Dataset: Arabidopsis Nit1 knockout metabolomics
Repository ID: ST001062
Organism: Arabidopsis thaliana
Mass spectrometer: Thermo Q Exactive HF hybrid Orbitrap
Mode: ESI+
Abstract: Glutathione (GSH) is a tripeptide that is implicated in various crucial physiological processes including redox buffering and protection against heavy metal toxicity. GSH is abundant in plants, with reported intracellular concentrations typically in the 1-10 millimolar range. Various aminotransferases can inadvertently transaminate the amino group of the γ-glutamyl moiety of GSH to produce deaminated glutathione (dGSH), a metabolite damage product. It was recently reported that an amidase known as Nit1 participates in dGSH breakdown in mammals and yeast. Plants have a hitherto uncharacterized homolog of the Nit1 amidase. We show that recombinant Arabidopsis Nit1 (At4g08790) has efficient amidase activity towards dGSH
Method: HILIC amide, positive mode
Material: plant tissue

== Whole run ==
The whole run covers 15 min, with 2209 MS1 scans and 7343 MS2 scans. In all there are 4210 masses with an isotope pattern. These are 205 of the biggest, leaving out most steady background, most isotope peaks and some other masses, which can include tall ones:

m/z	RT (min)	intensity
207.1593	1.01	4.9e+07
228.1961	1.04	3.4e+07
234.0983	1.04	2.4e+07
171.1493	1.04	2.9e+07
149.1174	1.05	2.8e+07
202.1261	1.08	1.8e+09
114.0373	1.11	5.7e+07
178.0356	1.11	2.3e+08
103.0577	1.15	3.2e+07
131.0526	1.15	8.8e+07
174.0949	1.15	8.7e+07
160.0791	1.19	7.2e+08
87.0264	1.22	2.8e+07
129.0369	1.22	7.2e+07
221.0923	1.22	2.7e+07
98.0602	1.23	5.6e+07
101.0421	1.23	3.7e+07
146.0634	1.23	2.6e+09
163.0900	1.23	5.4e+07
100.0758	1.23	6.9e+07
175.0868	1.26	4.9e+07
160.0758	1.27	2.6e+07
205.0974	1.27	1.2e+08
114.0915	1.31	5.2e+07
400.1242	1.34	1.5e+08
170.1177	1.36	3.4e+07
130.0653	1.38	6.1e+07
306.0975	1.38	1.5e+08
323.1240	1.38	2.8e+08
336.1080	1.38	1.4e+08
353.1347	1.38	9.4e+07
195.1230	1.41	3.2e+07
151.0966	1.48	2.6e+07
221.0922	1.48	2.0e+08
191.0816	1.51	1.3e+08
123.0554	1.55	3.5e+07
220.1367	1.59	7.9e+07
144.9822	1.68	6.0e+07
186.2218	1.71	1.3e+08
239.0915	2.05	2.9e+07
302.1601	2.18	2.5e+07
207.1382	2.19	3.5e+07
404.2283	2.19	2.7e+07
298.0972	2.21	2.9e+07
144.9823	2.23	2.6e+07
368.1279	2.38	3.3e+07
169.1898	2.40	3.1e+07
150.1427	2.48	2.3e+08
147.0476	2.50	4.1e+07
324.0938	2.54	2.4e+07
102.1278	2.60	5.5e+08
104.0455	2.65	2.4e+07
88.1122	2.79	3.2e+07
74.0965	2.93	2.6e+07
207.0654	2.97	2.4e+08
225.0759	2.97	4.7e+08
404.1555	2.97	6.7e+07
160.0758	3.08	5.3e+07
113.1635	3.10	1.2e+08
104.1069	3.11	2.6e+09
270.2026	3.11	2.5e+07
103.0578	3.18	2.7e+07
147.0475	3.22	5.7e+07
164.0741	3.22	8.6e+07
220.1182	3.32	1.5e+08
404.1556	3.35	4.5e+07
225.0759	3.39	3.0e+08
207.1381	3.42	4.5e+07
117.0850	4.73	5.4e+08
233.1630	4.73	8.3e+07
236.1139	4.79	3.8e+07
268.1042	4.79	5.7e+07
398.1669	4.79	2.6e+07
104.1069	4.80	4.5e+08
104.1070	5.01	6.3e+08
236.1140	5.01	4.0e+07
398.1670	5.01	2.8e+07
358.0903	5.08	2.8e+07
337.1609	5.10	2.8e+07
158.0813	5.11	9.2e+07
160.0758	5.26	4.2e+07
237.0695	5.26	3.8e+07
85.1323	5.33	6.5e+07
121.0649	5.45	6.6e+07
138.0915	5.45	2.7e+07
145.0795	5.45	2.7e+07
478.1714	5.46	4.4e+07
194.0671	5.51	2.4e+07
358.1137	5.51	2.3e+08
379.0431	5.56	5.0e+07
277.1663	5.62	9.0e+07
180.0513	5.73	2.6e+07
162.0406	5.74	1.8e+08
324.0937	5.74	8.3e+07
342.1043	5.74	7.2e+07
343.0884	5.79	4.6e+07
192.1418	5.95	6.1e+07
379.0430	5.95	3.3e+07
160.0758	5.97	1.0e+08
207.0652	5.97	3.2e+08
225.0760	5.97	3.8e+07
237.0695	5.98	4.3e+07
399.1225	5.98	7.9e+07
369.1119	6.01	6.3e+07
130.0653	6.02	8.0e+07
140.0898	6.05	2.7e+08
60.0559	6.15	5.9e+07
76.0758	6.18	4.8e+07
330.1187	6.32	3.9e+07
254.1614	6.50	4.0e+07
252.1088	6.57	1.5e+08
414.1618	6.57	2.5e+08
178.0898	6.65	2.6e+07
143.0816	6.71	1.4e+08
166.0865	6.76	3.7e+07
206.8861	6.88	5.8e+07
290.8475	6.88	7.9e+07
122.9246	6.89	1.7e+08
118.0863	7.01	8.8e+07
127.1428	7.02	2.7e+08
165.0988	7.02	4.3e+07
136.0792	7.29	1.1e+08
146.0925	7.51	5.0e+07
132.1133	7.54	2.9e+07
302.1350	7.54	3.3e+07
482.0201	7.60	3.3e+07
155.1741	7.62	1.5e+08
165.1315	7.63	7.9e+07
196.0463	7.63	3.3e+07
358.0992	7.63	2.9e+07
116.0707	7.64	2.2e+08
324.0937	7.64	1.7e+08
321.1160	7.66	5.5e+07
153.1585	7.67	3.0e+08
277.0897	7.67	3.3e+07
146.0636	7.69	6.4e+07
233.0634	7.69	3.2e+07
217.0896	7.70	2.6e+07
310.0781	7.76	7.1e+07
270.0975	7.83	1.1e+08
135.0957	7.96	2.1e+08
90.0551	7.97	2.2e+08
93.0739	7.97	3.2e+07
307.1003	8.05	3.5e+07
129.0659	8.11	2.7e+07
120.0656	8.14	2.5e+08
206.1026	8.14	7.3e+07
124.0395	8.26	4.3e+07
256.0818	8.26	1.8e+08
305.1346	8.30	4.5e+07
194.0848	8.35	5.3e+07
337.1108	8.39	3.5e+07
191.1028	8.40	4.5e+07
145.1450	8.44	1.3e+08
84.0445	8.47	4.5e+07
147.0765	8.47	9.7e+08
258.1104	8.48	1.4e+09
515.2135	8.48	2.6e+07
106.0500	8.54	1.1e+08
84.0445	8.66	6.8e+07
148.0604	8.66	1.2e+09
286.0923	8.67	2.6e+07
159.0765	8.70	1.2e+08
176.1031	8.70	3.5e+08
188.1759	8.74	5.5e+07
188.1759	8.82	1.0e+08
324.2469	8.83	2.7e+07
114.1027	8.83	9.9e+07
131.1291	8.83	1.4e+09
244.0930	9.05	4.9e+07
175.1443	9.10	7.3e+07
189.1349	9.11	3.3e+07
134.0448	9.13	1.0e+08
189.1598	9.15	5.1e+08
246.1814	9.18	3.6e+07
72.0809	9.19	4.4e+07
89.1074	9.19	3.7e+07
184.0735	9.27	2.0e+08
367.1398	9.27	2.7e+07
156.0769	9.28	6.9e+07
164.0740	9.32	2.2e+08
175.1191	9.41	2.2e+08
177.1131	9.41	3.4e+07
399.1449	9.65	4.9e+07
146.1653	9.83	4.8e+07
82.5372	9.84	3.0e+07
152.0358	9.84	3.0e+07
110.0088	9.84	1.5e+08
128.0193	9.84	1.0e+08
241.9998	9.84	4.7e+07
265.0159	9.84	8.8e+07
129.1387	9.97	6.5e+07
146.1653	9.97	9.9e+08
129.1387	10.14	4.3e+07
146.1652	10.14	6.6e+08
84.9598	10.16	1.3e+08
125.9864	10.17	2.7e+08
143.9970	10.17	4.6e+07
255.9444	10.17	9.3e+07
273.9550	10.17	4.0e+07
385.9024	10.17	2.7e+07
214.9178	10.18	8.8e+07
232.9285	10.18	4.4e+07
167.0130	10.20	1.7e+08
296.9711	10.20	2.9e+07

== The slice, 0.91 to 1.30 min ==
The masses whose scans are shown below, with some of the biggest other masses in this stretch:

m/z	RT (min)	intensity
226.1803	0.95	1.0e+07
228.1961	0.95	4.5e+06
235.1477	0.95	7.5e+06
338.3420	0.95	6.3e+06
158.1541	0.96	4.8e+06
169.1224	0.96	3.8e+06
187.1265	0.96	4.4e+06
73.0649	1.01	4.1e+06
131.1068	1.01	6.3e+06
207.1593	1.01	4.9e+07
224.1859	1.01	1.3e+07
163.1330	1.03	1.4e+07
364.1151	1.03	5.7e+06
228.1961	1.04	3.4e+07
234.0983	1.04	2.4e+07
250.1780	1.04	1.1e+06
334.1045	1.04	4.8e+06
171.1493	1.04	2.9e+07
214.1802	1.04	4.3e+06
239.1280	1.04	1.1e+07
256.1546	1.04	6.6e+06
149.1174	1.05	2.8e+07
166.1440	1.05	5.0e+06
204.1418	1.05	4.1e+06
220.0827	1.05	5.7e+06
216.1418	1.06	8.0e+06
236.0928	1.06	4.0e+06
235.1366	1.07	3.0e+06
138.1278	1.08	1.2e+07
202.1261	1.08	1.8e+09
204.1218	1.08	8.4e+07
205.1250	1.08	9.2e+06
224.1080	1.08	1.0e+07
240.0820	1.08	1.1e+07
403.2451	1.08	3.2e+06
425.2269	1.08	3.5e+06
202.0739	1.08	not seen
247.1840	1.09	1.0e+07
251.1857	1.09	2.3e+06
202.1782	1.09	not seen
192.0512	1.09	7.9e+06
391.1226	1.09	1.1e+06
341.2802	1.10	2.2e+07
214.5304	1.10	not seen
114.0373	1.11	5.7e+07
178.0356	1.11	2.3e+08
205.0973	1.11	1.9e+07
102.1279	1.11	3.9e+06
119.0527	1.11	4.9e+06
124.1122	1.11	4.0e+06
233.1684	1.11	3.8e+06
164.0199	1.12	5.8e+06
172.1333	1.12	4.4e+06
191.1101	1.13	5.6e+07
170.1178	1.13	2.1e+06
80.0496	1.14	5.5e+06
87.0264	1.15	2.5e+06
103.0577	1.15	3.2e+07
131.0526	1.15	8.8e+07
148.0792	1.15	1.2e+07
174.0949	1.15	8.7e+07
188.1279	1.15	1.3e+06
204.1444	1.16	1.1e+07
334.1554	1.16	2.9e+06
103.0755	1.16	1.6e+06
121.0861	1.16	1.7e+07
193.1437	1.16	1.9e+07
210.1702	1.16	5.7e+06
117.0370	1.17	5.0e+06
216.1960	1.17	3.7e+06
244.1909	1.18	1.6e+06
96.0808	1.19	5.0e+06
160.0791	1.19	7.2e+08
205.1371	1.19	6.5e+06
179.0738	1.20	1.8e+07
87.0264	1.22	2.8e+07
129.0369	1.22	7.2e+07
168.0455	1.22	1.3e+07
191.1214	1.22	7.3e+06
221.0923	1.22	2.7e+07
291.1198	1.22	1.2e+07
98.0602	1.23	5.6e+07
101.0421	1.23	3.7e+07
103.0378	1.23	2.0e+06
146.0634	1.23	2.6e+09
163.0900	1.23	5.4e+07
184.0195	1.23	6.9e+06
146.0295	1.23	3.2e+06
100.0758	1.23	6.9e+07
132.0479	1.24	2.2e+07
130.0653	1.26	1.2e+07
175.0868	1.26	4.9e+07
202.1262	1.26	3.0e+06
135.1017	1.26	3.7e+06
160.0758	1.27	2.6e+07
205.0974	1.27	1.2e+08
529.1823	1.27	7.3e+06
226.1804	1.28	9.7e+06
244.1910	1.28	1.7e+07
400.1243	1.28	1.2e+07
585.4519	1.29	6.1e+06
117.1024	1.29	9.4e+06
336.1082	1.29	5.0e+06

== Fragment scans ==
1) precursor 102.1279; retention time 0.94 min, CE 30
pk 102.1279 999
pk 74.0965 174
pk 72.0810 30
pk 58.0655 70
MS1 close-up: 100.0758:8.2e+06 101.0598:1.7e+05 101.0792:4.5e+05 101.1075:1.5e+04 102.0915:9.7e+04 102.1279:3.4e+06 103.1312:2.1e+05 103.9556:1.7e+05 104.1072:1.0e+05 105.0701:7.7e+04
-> C6H16N+; most likely C6H15N as [M+H]+. No structure assigned.
Annotated peaks: 102.1279: C6H16N+ precursor; 74.0965: C4H12N+ (C2H4 lost); 72.0810: C4H10N+ (C2H6 lost); 58.0655: C3H8N+ (C3H8 lost)
Possible structures for C6H15N [M+H]+ (probability): Triethylamine, CCN(CC)CC, p=0.45; not listed, p=0.55

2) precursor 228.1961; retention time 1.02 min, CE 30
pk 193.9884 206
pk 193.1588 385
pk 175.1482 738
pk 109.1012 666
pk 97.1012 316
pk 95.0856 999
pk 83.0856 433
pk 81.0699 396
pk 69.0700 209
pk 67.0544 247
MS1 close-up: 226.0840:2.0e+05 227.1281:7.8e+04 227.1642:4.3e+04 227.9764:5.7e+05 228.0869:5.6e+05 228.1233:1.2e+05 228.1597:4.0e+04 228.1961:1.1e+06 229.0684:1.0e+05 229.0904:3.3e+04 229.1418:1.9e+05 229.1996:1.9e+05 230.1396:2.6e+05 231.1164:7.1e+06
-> Composition C13H26NO2+; not identified further.
Annotated peaks: 193.1588: C13H21O+ (H2O + NH3 lost); 175.1482: C13H19+ (2 H2O + NH3 lost); 109.1012: C8H13+ (C5H13NO2 lost); 97.1012: C7H13+ (C6H13NO2 lost); 95.0856: C7H11+ (C6H15NO2 lost); 83.0856: C6H11+ (C7H15NO2 lost); 81.0699: C6H9+ (C7H17NO2 lost); 69.0700: C5H9+ (C8H17NO2 lost); 67.0544: C5H7+ (C8H19NO2 lost)

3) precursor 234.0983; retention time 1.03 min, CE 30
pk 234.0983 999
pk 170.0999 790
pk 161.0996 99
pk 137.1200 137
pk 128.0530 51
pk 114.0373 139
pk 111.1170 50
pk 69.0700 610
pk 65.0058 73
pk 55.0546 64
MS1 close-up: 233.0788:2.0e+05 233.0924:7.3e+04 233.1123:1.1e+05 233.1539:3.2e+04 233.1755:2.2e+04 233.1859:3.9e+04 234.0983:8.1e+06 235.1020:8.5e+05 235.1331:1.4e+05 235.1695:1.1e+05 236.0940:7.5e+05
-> Likely 1-isothiocyanato-8-methanesulfinyloctane, C[S+]([O-])CCCCCCCCN=C=S (C10H19NOS2, [M+H]+).
Annotated peaks: 234.0983: C10H20NOS2+ precursor; 170.0999: C9H16NS+ (*CCCCCCCCN=C=S); 161.0996: C8H17OS+ (*CCCCCCC[S+](C)[O-]); 128.0530: C6H10NS+ (*CCCCCN=C=S); 114.0373: C5H8NS+ (*CCCCN=C=S); 111.1170: C8H15+ (C2H5NOS2 lost); 69.0700: C5H9+ (C5H11NOS2 lost); 65.0058: CH5OS+ (C9H15NS lost); 55.0546: C4H7+ (C6H13NOS2 lost)
Possible structures for C10H19NOS2 [M+H]+ (probability): 1-isothiocyanato-8-methanesulfinyloctane, C[S+]([O-])CCCCCCCCN=C=S, p=0.82; not listed, p=0.18

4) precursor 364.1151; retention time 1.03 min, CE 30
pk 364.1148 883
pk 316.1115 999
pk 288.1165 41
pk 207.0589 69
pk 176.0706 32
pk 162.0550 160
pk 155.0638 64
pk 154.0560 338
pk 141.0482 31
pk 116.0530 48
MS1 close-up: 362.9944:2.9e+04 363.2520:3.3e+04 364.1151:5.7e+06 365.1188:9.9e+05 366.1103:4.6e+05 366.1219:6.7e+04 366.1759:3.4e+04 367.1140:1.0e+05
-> C17H22N3O2S2+; most likely C17H21N3O2S2 as [M+H]+. No structure assigned.
Annotated peaks: 364.1148: C17H22N3O2S2+ precursor; 316.1115: C16H18N3O2S+ (CH4S lost); 288.1165: C15H18N3OS+ (C2H4OS lost); 207.0589: C10H11N2OS+ (C7H11NOS lost); 162.0550: C9H8NO2+; 155.0638: C7H11N2S+; 154.0560: C7H10N2S+•; 116.0530: C5H10NS+

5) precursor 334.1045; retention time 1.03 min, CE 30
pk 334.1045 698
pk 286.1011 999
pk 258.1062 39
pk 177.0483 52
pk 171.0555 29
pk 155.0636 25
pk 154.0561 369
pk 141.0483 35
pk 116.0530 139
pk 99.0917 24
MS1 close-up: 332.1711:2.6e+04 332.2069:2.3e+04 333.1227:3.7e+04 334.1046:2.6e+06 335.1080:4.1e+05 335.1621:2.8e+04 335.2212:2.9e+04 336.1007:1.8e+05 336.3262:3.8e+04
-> C16H20N3OS2+; most likely C16H19N3OS2 as [M+H]+. No structure assigned.
Annotated peaks: 334.1045: C16H20N3OS2+ precursor; 286.1011: C15H16N3OS+ (CH4S lost); 177.0483: C9H9N2S+ (C7H11NOS lost); 154.0561: C7H10N2S+•; 116.0530: C5H10NS+

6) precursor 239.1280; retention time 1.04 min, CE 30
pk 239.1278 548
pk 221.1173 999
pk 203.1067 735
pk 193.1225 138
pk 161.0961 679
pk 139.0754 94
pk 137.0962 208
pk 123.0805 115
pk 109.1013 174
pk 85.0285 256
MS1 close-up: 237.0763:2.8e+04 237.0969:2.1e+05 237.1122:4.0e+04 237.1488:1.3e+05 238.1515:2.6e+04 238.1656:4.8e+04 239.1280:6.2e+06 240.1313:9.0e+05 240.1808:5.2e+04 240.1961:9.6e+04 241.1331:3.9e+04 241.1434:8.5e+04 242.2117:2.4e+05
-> Composition C13H19O4+; not identified further.
Annotated peaks: 239.1278: C13H19O4+ precursor; 221.1173: C13H17O3+ (H2O lost); 203.1067: C13H15O2+ (2 H2O lost); 193.1225: C12H17O2+ (CH2O2 lost); 161.0961: C11H13O+ (C2H6O3 lost); 139.0754: C8H11O2+ (C5H8O2 lost); 137.0962: C9H13O+ (C4H6O3 lost); 123.0805: C8H11O+ (C5H8O3 lost); 109.1013: C8H13+ (C5H6O4 lost); 85.0285: C4H5O2+ (C9H14O2 lost)

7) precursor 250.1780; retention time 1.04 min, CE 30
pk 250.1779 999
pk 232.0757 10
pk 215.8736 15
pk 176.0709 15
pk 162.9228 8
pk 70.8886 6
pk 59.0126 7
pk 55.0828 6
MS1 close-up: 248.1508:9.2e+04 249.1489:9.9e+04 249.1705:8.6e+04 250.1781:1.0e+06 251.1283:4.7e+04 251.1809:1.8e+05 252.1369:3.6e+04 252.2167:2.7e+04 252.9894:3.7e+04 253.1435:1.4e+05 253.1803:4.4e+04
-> Composition C13H25NNaO2+; not identified further. This ion alone may not settle the call.

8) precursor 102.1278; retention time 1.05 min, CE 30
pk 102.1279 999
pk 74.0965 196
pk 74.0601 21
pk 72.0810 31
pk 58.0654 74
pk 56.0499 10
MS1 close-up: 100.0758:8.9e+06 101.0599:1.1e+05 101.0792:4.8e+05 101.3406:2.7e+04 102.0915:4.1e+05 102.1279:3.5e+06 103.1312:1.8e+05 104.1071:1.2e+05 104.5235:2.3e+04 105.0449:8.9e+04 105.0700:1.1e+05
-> C6H16N+; most likely C6H15N as [M+H]+. No structure assigned.
Annotated peaks: 102.1279: C6H16N+ precursor; 74.0965: C4H12N+ (C2H4 lost); 72.0810: C4H10N+ (C2H6 lost); 58.0654: C3H8N+ (C3H8 lost)
Possible structures for C6H15N [M+H]+ (probability): Triethylamine, CCN(CC)CC, p=0.45; not listed, p=0.55

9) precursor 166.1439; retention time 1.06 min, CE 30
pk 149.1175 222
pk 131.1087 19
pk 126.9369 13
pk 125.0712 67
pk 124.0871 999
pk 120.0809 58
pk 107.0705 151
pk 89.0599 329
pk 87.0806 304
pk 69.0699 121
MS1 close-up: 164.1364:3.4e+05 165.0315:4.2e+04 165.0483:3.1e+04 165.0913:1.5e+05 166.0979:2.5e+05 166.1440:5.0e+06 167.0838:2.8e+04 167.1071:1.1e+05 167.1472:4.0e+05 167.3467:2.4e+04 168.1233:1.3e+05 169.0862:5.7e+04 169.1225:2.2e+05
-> Composition C7H20NO3+; not identified further. Likely class: Organooxygen compounds.
Annotated peaks: 149.1175: C7H17O3+ (NH3 lost); 107.0705: C4H11O3+ (C3H9N lost); 89.0599: C4H9O2+; 87.0806: C5H11O+; 69.0699: C5H9+

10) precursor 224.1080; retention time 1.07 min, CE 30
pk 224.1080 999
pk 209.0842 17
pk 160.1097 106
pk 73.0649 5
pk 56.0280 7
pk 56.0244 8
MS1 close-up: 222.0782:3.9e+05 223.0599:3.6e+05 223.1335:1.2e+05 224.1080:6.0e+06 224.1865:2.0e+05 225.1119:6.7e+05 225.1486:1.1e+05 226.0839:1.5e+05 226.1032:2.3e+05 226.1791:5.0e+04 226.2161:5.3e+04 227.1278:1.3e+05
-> Tentatively 9-methanesulfinylnonanenitrile, C[S+]([O-])CCCCCCCCC#N (C10H19NOS, [M+Na]+).
Annotated peaks: 224.1080: C10H19NNaOS+ precursor; 160.1097: C9H15NNa+ (CH4OS lost); 73.0649: C4H9O+ (C6H10NNaS lost)
Possible structures for C10H19NOS [M+Na]+ (probability): 9-methanesulfinylnonanenitrile, C[S+]([O-])CCCCCCCCC#N, p=0.61; not listed, p=0.39

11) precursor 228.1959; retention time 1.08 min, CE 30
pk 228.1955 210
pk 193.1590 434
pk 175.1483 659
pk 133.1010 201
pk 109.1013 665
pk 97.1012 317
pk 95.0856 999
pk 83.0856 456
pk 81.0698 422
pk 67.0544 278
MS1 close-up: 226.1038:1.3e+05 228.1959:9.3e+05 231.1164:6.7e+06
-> Composition C13H26NO2+; not identified further.
Annotated peaks: 228.1955: C13H26NO2+ precursor; 193.1590: C13H21O+ (H2O + NH3 lost); 175.1483: C13H19+ (2 H2O + NH3 lost); 133.1010: C10H13+; 109.1013: C8H13+ (C5H13NO2 lost); 97.1012: C7H13+ (C6H13NO2 lost); 95.0856: C7H11+ (C6H15NO2 lost); 83.0856: C6H11+ (C7H15NO2 lost); 81.0698: C6H9+ (C7H17NO2 lost); 67.0544: C5H7+ (C8H19NO2 lost)

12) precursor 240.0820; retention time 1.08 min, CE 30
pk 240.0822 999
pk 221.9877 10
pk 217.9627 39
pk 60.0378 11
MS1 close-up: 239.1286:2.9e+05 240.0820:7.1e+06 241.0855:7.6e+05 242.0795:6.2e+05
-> Appears at about the same time as scan 10, and together they fit one molecule, C10H19NOS, as [M+Na]+ there and [M+K]+ here. So this ion is probably C10H19KNOS+.

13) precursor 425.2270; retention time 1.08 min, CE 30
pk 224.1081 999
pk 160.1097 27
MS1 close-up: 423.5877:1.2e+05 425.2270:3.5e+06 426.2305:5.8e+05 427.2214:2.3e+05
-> Elutes with scan 10, and together they fit one molecule, C10H19NOS, as [M+Na]+ there and [2M+Na]+ here. Tentatively 9-methanesulfinylnonanenitrile, C[S+]([O-])CCCCCCCCC#N (C10H19NOS, [2M+Na]+). This ion alone may not settle the call.

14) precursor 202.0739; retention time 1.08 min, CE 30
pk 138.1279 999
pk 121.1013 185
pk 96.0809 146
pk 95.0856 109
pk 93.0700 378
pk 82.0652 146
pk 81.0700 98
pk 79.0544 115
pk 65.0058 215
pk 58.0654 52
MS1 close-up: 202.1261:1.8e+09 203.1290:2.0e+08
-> Small ions: 96.0809 C6H10N+, 95.0856 C7H11+, 93.0700 C7H9+, 82.0652 C5H8N+, 81.0700 C6H9+, 79.0544 C6H7+, 58.0654 C3H8N+. Formula: undetermined. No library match. The spectrum may be mixed.

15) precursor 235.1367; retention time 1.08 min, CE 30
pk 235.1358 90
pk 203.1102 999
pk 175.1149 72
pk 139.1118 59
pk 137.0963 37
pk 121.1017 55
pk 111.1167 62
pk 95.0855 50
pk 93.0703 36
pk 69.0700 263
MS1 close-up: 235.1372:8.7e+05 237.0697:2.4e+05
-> C11H23O3S+; most likely C11H22O3S as [M+H]+. No structure assigned.
Annotated peaks: 235.1358: C11H23O3S+ precursor; 203.1102: C10H19O2S+ (CH4O lost); 175.1149: C9H19OS+ (C2H4O2 lost); 139.1118: C9H15O+; 121.1017: C9H13+; 111.1167: C8H15+ (C3H8O3S lost); 95.0855: C7H11+; 69.0700: C5H9+ (C6H14O3S lost)
Possible structures for C11H22O3S [M+H]+ (probability): COC(=O)CCCCCCCC[S+](C)[O-] (in silico), p=0.19; not listed, p=0.81

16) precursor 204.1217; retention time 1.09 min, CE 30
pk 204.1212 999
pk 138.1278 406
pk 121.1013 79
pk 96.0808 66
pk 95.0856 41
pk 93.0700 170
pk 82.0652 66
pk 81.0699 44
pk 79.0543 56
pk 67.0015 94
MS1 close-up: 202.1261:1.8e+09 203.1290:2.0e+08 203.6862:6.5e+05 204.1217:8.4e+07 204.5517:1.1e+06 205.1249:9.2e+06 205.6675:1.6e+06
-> Small ions: 138.1278 C9H16N+, 96.0808 C6H10N+, 95.0856 C7H11+, 82.0652 C5H8N+, 81.0699 C6H9+. Formula: undetermined. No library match.

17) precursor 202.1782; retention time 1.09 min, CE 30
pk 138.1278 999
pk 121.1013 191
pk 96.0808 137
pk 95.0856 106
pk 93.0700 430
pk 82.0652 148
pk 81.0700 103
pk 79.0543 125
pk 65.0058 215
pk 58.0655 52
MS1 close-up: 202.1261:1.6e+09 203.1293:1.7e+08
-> Formula: undetermined. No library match. The spectrum may be mixed.

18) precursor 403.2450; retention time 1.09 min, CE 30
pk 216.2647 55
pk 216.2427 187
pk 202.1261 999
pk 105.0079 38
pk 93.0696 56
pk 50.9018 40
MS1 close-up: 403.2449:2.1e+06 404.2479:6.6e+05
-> Appears at about the same time as scan 10, and the two masses fit one molecule, C10H19NOS, as [M+Na]+ there and [2M+H]+ here. Likely 9-methanesulfinylnonanenitrile, C[S+]([O-])CCCCCCCCC#N (C10H19NOS, [2M+H]+). Likely class: Sulfoxides. This ion alone may not settle the call.
Annotated peaks: 202.1261: C10H20NOS+; 93.0696: C7H9+

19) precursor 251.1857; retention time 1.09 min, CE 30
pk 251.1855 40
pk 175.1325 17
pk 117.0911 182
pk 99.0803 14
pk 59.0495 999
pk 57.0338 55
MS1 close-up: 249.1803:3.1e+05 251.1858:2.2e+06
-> Tentatively Tetrapropylene glycol, CC(O)COC(C)COC(C)COC(C)CO (C12H26O5, [M+H]+). Likely class: Organooxygen compounds.
Annotated peaks: 251.1855: C12H27O5+ precursor; 117.0911: C6H13O2+ (C6H14O3 lost); 59.0495: C3H7O+ (C9H20O4 lost); 57.0338: C3H5O+
Possible structures for C12H26O5 [M+H]+ (probability): Tetrapropylene glycol, CC(O)COC(C)COC(C)COC(C)CO, p=0.54; CC(O)COCC(C)OC(C)COCC(C)O, p=0.07; 1-[2-[2-(2-hydroxypropoxy)propoxy]propoxy]propan-2-ol, CC(O)COCC(C)OCC(C)OCC(C)O, p=0.06; 3-[3-[3-(3-hydroxypropoxy)propoxy]propoxy]propan-1-ol, OCCCOCCCOCCCOCCCO, p=0.04; not listed, p=0.29

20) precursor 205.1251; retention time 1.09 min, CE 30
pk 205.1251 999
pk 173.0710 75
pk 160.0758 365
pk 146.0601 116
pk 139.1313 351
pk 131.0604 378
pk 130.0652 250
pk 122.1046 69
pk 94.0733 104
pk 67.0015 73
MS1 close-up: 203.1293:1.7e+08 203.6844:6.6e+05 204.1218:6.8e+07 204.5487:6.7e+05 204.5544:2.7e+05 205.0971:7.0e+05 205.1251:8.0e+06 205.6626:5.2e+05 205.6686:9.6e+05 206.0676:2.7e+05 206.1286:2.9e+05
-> Formula: undetermined. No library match.

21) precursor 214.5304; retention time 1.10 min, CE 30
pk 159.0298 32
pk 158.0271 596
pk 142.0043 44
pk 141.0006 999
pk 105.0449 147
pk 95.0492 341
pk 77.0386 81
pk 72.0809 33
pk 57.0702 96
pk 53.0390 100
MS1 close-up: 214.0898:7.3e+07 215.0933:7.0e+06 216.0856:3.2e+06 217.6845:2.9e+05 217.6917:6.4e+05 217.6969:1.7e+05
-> Formula: undetermined. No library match.

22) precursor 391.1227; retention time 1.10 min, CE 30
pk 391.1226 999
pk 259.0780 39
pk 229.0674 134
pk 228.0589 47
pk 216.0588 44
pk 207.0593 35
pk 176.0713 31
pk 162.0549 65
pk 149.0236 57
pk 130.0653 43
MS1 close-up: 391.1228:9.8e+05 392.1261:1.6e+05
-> Small ions: 130.0653 C9H8N+. Often a marker: 130.0653 (indole methylene); isomers are possible. Formula: undetermined. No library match.

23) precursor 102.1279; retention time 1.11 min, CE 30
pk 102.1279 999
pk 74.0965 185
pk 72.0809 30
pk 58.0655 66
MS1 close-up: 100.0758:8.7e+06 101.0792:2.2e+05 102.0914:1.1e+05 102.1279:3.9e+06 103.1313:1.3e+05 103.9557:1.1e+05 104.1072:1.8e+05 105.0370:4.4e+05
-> C6H16N+; most likely C6H15N as [M+H]+. No structure assigned.
Annotated peaks: 102.1279: C6H16N+ precursor; 74.0965: C4H12N+ (C2H4 lost); 72.0809: C4H10N+ (C2H6 lost); 58.0655: C3H8N+ (C3H8 lost)
Possible structures for C6H15N [M+H]+ (probability): Triethylamine, CCN(CC)CC, p=0.45; not listed, p=0.55

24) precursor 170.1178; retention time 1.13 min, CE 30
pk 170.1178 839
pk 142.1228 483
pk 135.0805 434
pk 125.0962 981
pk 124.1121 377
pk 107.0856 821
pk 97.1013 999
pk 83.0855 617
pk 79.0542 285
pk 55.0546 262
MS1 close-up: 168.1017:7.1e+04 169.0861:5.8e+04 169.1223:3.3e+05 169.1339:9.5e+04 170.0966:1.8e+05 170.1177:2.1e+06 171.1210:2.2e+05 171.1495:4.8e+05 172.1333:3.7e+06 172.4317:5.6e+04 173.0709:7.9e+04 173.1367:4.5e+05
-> Composition C9H16NO2+; not identified further.
Annotated peaks: 170.1178: C9H16NO2+ precursor; 142.1228: C8H16NO+ (CO lost); 135.0805: C9H11O+ (H2O + NH3 lost); 125.0962: C8H13O+ (CH3NO lost); 124.1121: C8H14N+ (CH2O2 lost); 107.0856: C8H11+ (CH5NO2 lost); 97.1013: C7H13+ (C2H3NO2 lost); 83.0855: C6H11+ (C3H5NO2 lost); 79.0542: C6H7+ (C3H9NO2 lost); 55.0546: C4H7+ (C5H9NO2 lost)

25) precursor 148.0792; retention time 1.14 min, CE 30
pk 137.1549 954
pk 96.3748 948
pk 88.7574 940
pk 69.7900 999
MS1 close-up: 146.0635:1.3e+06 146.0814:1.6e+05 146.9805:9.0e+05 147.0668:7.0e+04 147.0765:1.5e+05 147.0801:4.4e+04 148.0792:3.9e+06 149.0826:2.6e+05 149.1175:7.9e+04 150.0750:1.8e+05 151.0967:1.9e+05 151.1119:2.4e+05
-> Composition C6H14NOS+; not identified further. This ion alone may not settle the call. Much of the strong signal is not assigned to this ion.

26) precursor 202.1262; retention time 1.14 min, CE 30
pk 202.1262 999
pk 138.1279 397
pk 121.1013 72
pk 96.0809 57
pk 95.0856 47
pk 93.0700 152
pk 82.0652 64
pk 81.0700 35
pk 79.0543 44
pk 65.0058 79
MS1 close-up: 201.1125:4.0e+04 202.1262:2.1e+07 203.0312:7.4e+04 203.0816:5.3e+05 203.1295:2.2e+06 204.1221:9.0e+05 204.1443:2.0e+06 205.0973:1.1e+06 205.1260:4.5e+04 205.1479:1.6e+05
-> Appears at about the same time as scan 18, and together they fit one molecule, C10H19NOS, as [2M+H]+ there and [M+H]+ here. [M+H]+ of 9-methanesulfinylnonanenitrile (C10H19NOS); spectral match. CS(=O)CCCCCCCCC#N Stereochemistry is not determined.
Annotated peaks: 202.1262: C10H20NOS+ precursor; 138.1279: C9H16N+ (*CCCCCCCCC#N); 121.1013: C9H13+; 96.0809: C6H10N+ (*CCCCCC#N); 95.0856: C7H11+ (C3H9NOS lost); 93.0700: C7H9+; 82.0652: C5H8N+ (*CCCCC#N); 81.0700: C6H9+ (C4H11NOS lost); 79.0543: C6H7+

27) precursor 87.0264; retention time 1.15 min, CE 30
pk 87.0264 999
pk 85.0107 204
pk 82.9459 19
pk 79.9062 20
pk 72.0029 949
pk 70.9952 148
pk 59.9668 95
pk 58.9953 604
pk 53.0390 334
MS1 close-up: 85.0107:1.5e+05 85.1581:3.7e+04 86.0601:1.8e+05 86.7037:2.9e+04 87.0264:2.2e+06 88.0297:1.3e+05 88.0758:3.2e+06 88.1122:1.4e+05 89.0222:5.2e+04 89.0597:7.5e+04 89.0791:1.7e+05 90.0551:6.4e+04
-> Composition C4H7S+; not identified further. Possibly formed in the source.
Annotated peaks: 87.0264: C4H7S+ precursor; 70.9952: C3H3S+ (CH4 lost); 58.9953: C2H3S+ (C2H4 lost); 53.0390: C4H5+ (H2S lost)

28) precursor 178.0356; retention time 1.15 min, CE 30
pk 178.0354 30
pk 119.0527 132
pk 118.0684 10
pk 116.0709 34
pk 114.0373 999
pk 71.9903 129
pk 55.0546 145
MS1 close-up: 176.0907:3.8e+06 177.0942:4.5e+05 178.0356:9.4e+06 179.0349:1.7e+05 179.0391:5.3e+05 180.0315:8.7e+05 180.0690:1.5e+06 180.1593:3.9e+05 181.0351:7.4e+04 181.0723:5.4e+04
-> [M+H]+, C6H11NOS2, CS(=O)CCCCN=C=S, sulforaphane [level 2].
Annotated peaks: 178.0354: C6H12NOS2+ precursor; 119.0527: C5H11OS+ (*CCCCS(C)=O); 118.0684: C5H12NS+ (COS lost); 114.0373: C5H8NS+ (*CCCCN=C=S); 71.9903: C2H2NS+ (C4H10OS lost); 55.0546: C4H7+ (C2H5NOS2 lost)

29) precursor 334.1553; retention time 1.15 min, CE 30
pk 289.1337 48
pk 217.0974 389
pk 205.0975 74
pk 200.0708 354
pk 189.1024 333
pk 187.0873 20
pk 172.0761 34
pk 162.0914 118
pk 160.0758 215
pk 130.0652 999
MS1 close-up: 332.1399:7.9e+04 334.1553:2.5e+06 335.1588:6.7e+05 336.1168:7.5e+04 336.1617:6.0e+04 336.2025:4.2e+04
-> C20H20N3O2+; most likely C20H19N3O2 as [M+H]+. No structure assigned. Likely class: Indoles and derivatives.
Annotated peaks: 289.1337: C19H17N2O+ (CH3NO lost); 217.0974: C12H13N2O2+ (C8H7N lost); 205.0975: C11H13N2O2+ (C9H7N lost); 200.0708: C12H10NO2+ (C8H10N2 lost); 189.1024: C11H13N2O+ (C9H7NO lost); 162.0914: C10H12NO+ (C10H8N2O lost); 160.0758: C10H10NO+ (C10H10N2O lost); 130.0652: C9H8N+

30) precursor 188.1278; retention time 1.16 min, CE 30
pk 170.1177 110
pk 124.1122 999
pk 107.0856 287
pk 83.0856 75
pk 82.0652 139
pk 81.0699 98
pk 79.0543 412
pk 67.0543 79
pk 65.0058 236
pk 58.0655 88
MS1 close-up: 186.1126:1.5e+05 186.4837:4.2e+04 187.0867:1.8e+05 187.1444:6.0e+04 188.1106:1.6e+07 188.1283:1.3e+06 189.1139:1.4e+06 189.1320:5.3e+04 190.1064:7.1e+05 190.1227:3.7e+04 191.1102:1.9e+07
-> C9H18NO3+; most likely C9H17NO3 as [M+H]+. No structure assigned.
Annotated peaks: 170.1177: C9H16NO2+ (H2O lost); 124.1122: C8H14N+ (CH2O2 + H2O lost); 107.0856: C8H11+; 83.0856: C6H11+ (C3H7NO3 lost); 82.0652: C5H8N+ (C4H10O3 lost); 81.0699: C6H9+ (C3H9NO3 lost); 79.0543: C6H7+; 67.0543: C5H7+ (C4H11NO3 lost); 58.0655: C3H8N+ (C6H10O3 lost)

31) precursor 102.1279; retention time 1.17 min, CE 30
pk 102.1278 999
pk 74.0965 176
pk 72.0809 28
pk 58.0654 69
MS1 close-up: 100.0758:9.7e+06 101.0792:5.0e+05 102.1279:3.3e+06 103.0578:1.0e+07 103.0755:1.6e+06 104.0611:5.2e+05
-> C6H16N+; most likely C6H15N as [M+H]+. No structure assigned.
Annotated peaks: 102.1278: C6H16N+ precursor; 74.0965: C4H12N+ (C2H4 lost); 72.0809: C4H10N+ (C2H6 lost); 58.0654: C3H8N+ (C3H8 lost)
Possible structures for C6H15N [M+H]+ (probability): Triethylamine, CCN(CC)CC, p=0.45; not listed, p=0.55

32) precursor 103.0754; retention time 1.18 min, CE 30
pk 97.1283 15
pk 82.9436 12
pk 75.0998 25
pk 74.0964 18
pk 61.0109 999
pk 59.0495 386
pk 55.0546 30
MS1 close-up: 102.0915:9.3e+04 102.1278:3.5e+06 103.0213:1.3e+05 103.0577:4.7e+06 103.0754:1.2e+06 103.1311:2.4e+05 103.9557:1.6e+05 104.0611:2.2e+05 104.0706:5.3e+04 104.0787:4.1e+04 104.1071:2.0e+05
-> C5H11O2+; most likely C5H10O2 as [M+H]+. No structure assigned. The spectrum may be mixed.

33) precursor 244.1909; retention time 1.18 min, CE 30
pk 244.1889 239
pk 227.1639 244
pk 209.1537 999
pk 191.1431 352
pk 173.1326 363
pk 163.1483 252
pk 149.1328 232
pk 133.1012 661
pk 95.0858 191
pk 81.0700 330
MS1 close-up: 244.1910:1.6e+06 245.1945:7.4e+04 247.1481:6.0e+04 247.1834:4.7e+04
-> C13H26NO3+; most likely C13H22O3 as [M+NH4]+. No structure assigned.
Annotated peaks: 244.1889: C13H26NO3+ precursor; 227.1639: C13H23O3+ (NH3 lost); 209.1537: C13H21O2+ (H2O + NH3 lost); 191.1431: C13H19O+ (2 H2O + NH3 lost); 173.1326: C13H17+; 163.1483: C12H19+; 149.1328: C11H17+; 133.1012: C10H13+; 95.0858: C7H11+ (C6H15NO3 lost); 81.0700: C6H9+ (C7H17NO3 lost)
Possible structures for C13H22O3 [M+NH4]+ (probability): tridecane-2,7,12-trione, CC(=O)CCCCC(=O)CCCCC(C)=O, p=0.28; not listed, p=0.72

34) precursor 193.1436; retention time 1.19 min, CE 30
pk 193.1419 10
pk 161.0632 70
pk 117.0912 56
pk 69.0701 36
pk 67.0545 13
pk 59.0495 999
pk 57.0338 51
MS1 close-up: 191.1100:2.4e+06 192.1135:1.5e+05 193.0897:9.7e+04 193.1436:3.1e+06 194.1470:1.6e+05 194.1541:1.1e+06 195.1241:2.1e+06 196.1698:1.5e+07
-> C9H21O4+; most likely C9H20O4 as [M+H]+. No structure assigned.
Annotated peaks: 193.1419: C9H21O4+ precursor; 117.0912: C6H13O2+ (C3H8O2 lost); 59.0495: C3H7O+ (C6H14O3 lost); 57.0338: C3H5O+
Possible structures for C9H20O4 [M+H]+ (probability): 2-[2-(2-hydroxypropoxy)propoxy]propan-1-ol, CC(O)COC(C)COC(C)CO, p=0.34; 3-[3-(3-hydroxypropoxy)propoxy]propan-1-ol, OCCCOCCCOCCCO, p=0.28; 1-[2-(2-hydroxypropoxy)propoxy]propan-2-ol, CC(O)COCC(C)OCC(C)O, p=0.05; not listed, p=0.33

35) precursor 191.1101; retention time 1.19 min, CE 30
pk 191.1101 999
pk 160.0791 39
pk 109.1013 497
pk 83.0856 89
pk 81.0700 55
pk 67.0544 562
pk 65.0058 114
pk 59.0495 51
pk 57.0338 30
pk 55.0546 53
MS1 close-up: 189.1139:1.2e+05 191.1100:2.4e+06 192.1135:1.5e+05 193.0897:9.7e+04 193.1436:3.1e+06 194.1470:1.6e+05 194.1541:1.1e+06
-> Composition C9H19O2S+; not identified further.
Annotated peaks: 191.1101: C9H19O2S+ precursor; 109.1013: C8H13+; 83.0856: C6H11+ (C3H8O2S lost); 81.0700: C6H9+; 67.0544: C5H7+; 65.0058: CH5OS+ (C8H14O lost); 59.0495: C3H7O+ (C6H12OS lost); 57.0338: C3H5O+ (C6H14OS lost); 55.0546: C4H7+ (C5H12O2S lost)

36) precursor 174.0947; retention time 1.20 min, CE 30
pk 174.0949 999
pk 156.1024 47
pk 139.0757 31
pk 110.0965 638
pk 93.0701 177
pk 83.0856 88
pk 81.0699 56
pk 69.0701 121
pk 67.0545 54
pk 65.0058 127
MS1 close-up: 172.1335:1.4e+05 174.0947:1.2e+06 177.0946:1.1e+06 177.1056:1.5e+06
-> C8H16NOS+; most likely C8H15NOS as [M+H]+. No structure assigned.
Annotated peaks: 174.0949: C8H16NOS+ precursor; 110.0965: C7H12N+ (CH4OS lost); 93.0701: C7H9+; 83.0856: C6H11+ (C2H5NOS lost); 81.0699: C6H9+ (C2H7NOS lost); 69.0701: C5H9+ (C3H7NOS lost); 67.0545: C5H7+ (C3H9NOS lost); 65.0058: CH5OS+ (C7H11N lost)
Possible structures for C8H15NOS [M+H]+ (probability): Diptocarpilidine, C[S+]([O-])CCCCCCC#N, p=0.51; 7-methylthioheptanonitrile oxide, CSCCCCCCC#[N+][O-], p=0.15; not listed, p=0.34

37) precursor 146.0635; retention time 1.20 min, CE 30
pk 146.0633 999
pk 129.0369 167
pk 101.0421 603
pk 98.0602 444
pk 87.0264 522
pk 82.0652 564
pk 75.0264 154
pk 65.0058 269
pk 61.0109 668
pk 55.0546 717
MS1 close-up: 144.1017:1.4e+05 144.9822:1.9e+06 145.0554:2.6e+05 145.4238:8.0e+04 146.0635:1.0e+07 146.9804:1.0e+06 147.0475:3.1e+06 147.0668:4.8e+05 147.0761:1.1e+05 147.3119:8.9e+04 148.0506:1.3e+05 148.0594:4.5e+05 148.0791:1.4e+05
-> Composition C6H12NOS+; not identified further.
Annotated peaks: 146.0633: C6H12NOS+ precursor; 129.0369: C6H9OS+ (NH3 lost); 101.0421: C5H9S+ (CH3NO lost); 98.0602: C5H8NO+ (CH4S lost); 87.0264: C4H7S+ (C2H5NO lost); 82.0652: C5H8N+ (CH4OS lost); 75.0264: C3H7S+ (C3H5NO lost); 65.0058: CH5OS+ (C5H7N lost); 61.0109: C2H5S+ (C4H7NO lost); 55.0546: C4H7+ (C2H5NOS lost)

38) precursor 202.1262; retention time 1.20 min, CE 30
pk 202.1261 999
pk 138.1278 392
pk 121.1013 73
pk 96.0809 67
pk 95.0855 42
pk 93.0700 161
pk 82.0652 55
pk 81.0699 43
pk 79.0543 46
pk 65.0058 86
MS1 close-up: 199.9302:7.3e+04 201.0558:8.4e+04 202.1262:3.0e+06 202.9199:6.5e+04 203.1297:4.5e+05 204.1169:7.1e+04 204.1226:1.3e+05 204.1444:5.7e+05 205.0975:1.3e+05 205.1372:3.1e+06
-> Tentative: 9-methanesulfinylnonanenitrile (C10H19NOS, [M+H]+), CS(=O)CCCCCCCCC#N, or a close isomer.
Annotated peaks: 202.1261: C10H20NOS+ precursor; 138.1278: C9H16N+ (CH4OS lost); 121.1013: C9H13+; 96.0809: C6H10N+ (C4H10OS lost); 95.0855: C7H11+ (C3H9NOS lost); 93.0700: C7H9+; 82.0652: C5H8N+ (C5H12OS lost); 81.0699: C6H9+ (C4H11NOS lost); 79.0543: C6H7+

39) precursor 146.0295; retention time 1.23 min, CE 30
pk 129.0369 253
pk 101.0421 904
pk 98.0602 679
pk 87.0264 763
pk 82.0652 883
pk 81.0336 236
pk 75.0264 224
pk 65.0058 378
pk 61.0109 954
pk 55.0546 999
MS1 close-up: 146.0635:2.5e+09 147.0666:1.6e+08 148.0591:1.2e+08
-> Formula: undetermined. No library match. The spectrum may be mixed.

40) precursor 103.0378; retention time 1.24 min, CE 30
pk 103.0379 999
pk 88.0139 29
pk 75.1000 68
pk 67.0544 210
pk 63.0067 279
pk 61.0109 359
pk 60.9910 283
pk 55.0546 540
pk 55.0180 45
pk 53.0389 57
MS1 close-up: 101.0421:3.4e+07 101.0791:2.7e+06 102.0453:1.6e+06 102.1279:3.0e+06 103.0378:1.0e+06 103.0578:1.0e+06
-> Mass differences fit C3H6 to 60.9910. Small ions: 55.0546 C4H7+, 55.0180 C3H3O+, 53.0389 C4H5+. Formula: undetermined. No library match.

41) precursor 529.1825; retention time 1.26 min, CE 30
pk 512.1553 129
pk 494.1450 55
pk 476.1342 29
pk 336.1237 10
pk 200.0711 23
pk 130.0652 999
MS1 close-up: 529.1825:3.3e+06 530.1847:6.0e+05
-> Tentative composition C26H29N2O10+.
Annotated peaks: 512.1553: C26H26NO10+ (NH3 lost); 494.1450: C26H24NO9+ (H2O + NH3 lost); 130.0652: C9H8N+

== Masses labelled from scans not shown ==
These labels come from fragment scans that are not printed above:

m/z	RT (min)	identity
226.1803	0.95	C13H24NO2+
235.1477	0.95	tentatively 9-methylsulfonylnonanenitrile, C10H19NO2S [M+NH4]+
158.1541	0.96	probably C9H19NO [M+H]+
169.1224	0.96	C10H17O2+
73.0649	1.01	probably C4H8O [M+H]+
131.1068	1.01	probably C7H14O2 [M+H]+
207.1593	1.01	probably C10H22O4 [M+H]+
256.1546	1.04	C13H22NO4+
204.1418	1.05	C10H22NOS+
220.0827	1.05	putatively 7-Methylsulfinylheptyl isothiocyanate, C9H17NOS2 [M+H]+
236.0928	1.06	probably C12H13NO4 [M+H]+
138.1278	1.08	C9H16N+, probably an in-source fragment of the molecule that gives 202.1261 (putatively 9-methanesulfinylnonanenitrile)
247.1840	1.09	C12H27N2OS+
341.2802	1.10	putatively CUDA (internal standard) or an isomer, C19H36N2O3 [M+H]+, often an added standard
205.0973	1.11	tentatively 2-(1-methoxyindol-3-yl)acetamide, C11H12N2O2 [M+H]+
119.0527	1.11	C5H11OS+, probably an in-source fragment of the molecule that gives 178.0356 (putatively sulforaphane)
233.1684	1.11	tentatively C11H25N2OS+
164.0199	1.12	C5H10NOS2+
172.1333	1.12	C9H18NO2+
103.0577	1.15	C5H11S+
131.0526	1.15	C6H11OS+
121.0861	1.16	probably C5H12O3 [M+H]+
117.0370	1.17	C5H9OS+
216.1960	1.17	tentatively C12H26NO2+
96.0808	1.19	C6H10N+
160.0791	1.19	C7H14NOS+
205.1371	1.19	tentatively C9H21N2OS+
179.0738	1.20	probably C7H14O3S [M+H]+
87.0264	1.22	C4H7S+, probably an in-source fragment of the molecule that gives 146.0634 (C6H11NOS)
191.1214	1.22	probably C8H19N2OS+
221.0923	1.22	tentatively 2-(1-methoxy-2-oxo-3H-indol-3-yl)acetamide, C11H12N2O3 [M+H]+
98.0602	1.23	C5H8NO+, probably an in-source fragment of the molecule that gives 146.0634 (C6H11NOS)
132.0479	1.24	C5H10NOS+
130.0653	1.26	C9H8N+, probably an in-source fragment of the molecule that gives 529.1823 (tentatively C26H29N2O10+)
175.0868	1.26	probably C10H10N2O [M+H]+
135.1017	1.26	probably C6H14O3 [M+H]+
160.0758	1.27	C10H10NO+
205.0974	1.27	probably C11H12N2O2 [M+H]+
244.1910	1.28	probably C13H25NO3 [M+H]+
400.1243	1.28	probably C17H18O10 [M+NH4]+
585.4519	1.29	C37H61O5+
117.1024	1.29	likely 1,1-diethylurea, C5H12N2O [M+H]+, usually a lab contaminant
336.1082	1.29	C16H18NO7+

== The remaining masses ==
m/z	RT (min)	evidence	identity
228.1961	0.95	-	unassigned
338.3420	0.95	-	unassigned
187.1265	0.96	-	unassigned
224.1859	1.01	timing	probably [M+NH4]+ of the molecule that gives 207.1593 (C10H22O4)
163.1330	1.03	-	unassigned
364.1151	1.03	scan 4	probably C17H21N3O2S2 [M+H]+
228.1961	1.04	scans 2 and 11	C13H26NO2+
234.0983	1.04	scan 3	likely 1-isothiocyanato-8-methanesulfinyloctane, C10H19NOS2 [M+H]+
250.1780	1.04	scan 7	probably C13H25NNaO2+
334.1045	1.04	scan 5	probably C16H19N3OS2 [M+H]+
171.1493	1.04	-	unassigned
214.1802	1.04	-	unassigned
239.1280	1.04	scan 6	C13H19O4+
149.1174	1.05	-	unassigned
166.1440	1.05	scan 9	C7H20NO3+
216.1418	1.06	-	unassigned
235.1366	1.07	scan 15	probably C11H22O3S [M+H]+
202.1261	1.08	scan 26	putatively 9-methanesulfinylnonanenitrile, C10H19NOS [M+H]+
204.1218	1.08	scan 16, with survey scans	probably an isotope peak of 202.1261
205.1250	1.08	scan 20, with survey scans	probably an isotope peak of 202.1261
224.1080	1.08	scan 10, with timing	probably [M+Na]+ of the molecule that gives 202.1261 (putatively 9-methanesulfinylnonanenitrile)
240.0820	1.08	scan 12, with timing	probably [M+K]+ of the molecule that gives 202.1261 (putatively 9-methanesulfinylnonanenitrile)
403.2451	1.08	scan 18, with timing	probably [2M+H]+ of the molecule that gives 202.1261 (putatively 9-methanesulfinylnonanenitrile)
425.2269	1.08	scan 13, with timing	probably [2M+Na]+ of the molecule that gives 202.1261 (putatively 9-methanesulfinylnonanenitrile)
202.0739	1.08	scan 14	unassigned
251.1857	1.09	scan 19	tentatively Tetrapropylene glycol, C12H26O5 [M+H]+, usually a lab contaminant
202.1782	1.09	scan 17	unassigned
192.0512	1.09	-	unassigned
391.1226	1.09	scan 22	unassigned
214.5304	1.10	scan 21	unassigned
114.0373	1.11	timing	probably an in-source fragment of the molecule that gives 178.0356 (putatively sulforaphane)
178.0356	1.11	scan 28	putatively sulforaphane, C6H11NOS2 [M+H]+
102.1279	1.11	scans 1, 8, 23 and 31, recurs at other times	probably C6H15N [M+H]+ (perhaps background, or a peak's tail)
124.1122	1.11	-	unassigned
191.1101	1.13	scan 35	C9H19O2S+
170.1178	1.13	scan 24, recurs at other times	C9H16NO2+ (perhaps background, or a peak's tail)
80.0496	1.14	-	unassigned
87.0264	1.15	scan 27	C4H7S+
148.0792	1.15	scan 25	probably C6H14NOS+ (the spectrum may be mixed)
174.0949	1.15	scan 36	probably C8H15NOS [M+H]+
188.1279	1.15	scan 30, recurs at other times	probably C9H17NO3 [M+H]+ (perhaps background, or a peak's tail)
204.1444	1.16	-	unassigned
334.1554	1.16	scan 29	probably C20H19N3O2 [M+H]+
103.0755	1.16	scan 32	probably C5H10O2 [M+H]+ (the spectrum may be mixed)
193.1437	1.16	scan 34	probably C9H20O4 [M+H]+
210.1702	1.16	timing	probably [M+NH4]+ of the molecule that gives 193.1437 (C9H20O4)
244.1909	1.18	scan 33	probably C13H22O3 [M+NH4]+
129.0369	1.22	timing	probably [M+H-NH3]+ of the molecule that gives 146.0634 (C6H11NOS)
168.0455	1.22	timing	probably [M+Na]+ of the molecule that gives 146.0634 (C6H11NOS)
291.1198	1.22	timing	probably [2M+H]+ of the molecule that gives 146.0634 (C6H11NOS)
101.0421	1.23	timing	probably an in-source fragment of the molecule that gives 146.0634 (C6H11NOS)
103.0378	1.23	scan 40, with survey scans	probably an isotope peak of 101.0421
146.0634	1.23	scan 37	C6H12NOS+, which with 168.0455, 163.0900, 184.0195, 291.1198, 129.0369, 87.0264, 98.0602 and 101.0421 fits [M+H]+ of C6H11NOS
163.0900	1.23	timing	probably [M+NH4]+ of the molecule that gives 146.0634 (C6H11NOS)
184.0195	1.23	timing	probably [M+K]+ of the molecule that gives 146.0634 (C6H11NOS)
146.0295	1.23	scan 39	unassigned
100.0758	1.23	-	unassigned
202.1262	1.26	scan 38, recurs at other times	tentatively 9-methanesulfinylnonanenitrile or an isomer, C10H19NOS [M+H]+ (perhaps background, or a peak's tail)
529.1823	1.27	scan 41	tentatively C26H29N2O10+
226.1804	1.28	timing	probably [M+H-H2O]+ of the molecule that gives 244.1910 (C13H25NO3)

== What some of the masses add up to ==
- At 1.01 min, 2 masses probably come from one molecule, C10H22O4: 207.1593 [M+H]+ and 224.1859 [M+NH4]+.
- At 1.08 min, 6 masses probably come from one molecule, putatively 9-methanesulfinylnonanenitrile (C10H19NOS): 202.1261 [M+H]+, 224.1080 [M+Na]+, 240.0820 [M+K]+, 403.2451 [2M+H]+, 425.2269 [2M+Na]+ and 138.1278 fragment.
- At 1.11 min, 3 masses probably come from one molecule, putatively sulforaphane (C6H11NOS2): 178.0356 [M+H]+, 114.0373 fragment and 119.0527 fragment.
- At 1.16 min, 2 masses probably come from one molecule, C9H20O4: 193.1437 [M+H]+ and 210.1702 [M+NH4]+.
- At 1.23 min, 9 masses probably come from one molecule, C6H11NOS: 146.0634 [M+H]+, 168.0455 [M+Na]+, 163.0900 [M+NH4]+, 184.0195 [M+K]+, 291.1198 [2M+H]+, 129.0369 [M+H-NH3]+, 87.0264 fragment, 98.0602 fragment and 101.0421 fragment.
- At 1.28 min, 2 masses probably come from one molecule, C13H25NO3: 244.1910 [M+H]+ and 226.1804 [M+H-H2O]+.